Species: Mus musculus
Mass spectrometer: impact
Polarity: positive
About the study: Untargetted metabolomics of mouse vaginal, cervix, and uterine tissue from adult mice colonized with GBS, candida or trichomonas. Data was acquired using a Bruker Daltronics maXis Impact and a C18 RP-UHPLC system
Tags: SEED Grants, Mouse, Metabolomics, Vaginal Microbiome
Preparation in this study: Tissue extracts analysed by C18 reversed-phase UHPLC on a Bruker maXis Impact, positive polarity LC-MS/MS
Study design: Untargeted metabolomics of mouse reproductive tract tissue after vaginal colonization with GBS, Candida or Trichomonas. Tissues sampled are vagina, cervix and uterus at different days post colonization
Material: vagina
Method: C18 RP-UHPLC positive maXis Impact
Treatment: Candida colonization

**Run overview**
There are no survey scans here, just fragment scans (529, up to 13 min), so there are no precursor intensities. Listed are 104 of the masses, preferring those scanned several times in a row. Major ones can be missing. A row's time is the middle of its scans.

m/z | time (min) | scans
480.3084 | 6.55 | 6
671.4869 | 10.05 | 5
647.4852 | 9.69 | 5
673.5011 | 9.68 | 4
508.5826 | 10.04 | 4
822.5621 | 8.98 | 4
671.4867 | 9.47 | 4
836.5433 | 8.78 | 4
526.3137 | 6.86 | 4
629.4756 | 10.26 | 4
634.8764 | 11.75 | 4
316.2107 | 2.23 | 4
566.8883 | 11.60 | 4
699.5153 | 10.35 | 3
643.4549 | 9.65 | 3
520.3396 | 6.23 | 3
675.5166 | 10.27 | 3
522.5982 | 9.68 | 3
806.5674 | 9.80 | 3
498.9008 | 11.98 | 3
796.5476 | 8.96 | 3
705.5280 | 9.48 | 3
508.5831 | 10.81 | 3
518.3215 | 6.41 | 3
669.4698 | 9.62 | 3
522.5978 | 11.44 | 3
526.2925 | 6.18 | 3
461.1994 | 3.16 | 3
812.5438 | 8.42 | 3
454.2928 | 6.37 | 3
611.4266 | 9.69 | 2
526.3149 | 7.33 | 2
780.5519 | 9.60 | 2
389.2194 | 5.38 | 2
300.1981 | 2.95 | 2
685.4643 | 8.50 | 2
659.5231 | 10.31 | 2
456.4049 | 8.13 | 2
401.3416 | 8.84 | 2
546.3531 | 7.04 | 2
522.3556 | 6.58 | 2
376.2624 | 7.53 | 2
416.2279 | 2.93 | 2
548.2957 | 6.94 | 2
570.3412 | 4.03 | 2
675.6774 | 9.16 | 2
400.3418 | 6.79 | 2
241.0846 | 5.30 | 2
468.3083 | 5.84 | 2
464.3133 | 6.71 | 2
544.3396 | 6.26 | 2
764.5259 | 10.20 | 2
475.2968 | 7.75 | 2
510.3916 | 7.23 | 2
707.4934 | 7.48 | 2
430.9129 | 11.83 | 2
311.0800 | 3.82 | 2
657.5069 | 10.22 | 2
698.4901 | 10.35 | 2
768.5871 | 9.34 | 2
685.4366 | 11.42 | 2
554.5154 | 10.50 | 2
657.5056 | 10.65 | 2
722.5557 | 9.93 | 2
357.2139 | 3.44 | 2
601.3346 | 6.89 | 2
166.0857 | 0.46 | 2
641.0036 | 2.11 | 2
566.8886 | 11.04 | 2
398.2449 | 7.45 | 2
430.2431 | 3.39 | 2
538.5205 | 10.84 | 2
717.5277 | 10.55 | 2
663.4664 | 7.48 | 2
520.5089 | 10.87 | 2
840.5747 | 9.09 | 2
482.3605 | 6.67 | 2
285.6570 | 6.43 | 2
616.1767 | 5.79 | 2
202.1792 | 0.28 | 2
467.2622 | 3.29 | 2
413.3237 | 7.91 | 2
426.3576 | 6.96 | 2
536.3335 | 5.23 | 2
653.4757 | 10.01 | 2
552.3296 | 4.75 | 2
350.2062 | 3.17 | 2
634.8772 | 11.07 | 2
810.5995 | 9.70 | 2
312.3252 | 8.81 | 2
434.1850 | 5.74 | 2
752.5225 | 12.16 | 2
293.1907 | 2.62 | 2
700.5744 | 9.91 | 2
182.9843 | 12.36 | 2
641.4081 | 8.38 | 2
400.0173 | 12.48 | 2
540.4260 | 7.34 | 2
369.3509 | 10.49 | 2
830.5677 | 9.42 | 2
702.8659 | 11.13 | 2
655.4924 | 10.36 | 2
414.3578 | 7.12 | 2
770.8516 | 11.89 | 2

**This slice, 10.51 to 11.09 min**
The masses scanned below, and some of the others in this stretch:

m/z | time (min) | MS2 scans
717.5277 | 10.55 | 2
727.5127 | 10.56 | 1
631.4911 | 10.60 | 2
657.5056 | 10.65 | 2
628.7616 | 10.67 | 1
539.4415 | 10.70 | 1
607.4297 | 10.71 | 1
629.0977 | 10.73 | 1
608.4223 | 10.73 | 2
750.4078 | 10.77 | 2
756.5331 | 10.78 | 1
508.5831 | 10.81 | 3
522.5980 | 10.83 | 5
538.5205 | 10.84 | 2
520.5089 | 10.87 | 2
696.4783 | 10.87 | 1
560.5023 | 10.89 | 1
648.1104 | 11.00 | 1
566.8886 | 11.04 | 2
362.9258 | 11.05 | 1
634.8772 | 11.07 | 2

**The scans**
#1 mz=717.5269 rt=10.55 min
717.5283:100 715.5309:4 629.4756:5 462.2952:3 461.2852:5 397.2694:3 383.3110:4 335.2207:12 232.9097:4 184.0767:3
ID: Likely formula C41H74O8 ([M+Na]+, ion C41H74NaO8+). This scan alone may not settle the call. Confidence 0.71.
Peak formulas, by exact mass: 717.5283 = C41H74NaO8+ (precursor) | 462.2952 = C25H43NaO6+• | 461.2852 = C25H42NaO6+ | 397.2694 = C24H38NaO3+ | 335.2207 = C20H31O4+

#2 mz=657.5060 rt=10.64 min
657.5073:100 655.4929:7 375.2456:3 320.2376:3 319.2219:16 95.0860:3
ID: Ion formula C39H70NaO6+; adduct and structure open. This scan alone may not settle the call.

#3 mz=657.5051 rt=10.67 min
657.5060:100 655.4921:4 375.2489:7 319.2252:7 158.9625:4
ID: Tentative composition C39H70NaO6+. Confidence 0.72.
Peak formulas, by exact mass: 657.5060 = C39H70NaO6+ (precursor) | 375.2489 = C21H36NaO4+ | 319.2252 = C18H32NaO3+

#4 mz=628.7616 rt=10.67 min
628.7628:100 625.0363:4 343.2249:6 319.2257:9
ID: Likely inorganic or metal-containing ion. This scan alone may not settle the call. Confidence 0.78.

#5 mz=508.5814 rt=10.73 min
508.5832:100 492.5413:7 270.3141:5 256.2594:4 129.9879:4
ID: Ion formula C35H74N+; adduct and structure open. This scan alone may not settle the call.

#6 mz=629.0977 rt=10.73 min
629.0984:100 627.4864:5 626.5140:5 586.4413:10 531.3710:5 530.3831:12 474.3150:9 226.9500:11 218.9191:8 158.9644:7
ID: Likely inorganic or metal-containing ion. This scan alone may not settle the call. Confidence 0.78.

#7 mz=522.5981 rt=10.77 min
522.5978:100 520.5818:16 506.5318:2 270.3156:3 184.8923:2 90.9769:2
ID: Tentative composition C36H76N+.

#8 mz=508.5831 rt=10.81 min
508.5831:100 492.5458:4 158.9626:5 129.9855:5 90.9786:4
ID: Likely inorganic or metal-containing ion. Confidence 0.80.

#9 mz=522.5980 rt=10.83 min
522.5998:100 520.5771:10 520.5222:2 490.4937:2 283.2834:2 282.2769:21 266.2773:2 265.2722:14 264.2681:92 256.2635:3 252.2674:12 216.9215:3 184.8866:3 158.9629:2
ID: Ion formula C36H76N+; adduct and structure open. This scan alone may not settle the call.

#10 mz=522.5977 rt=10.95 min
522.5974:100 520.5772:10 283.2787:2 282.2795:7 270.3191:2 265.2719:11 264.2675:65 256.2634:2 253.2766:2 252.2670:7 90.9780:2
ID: Ion formula C36H76N+; adduct and structure open. This scan alone may not settle the call.

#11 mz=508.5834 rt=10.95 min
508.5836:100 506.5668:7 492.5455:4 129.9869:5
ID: Likely inorganic or metal-containing ion. Confidence 0.80.

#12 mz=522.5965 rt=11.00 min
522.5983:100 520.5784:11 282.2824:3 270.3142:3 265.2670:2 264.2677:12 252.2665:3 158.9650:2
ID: Ion formula C36H76N+; adduct and structure open. This scan alone may not settle the call.

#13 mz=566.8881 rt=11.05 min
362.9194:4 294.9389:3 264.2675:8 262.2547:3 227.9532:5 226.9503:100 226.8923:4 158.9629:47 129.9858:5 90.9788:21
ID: Likely salt cluster ion. Confidence 0.80.

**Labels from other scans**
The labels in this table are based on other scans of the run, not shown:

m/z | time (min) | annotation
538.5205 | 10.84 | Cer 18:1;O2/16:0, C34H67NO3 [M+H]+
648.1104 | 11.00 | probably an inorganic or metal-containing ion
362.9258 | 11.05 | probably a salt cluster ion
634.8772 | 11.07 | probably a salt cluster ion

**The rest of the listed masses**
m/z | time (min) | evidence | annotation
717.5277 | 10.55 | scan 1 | probably C41H74O8 [M+Na]+
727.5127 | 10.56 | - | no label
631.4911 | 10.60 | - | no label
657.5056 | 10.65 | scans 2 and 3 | probably C39H70NaO6+
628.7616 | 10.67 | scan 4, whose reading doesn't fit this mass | no label
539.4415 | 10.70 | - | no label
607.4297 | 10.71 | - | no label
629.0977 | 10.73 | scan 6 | probably an inorganic or metal-containing ion
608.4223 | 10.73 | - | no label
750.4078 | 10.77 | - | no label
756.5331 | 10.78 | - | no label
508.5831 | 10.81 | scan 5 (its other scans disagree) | probably C35H74N+
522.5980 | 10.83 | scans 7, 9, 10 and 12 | tentatively C36H76N+
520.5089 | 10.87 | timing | probably [M+H-H2O]+ of the molecule that gives 538.5205 (Cer 18:1;O2/16:0)
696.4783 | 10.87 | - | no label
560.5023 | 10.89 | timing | probably [M+Na]+ of the molecule that gives 538.5205 (Cer 18:1;O2/16:0)
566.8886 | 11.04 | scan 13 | probably a salt cluster ion

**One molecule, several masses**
- At 10.84 min, 3 masses probably come from one molecule, Cer 18:1;O2/16:0 (C34H67NO3): 538.5205 [M+H]+, 560.5023 [M+Na]+ and 520.5089 [M+H-H2O]+.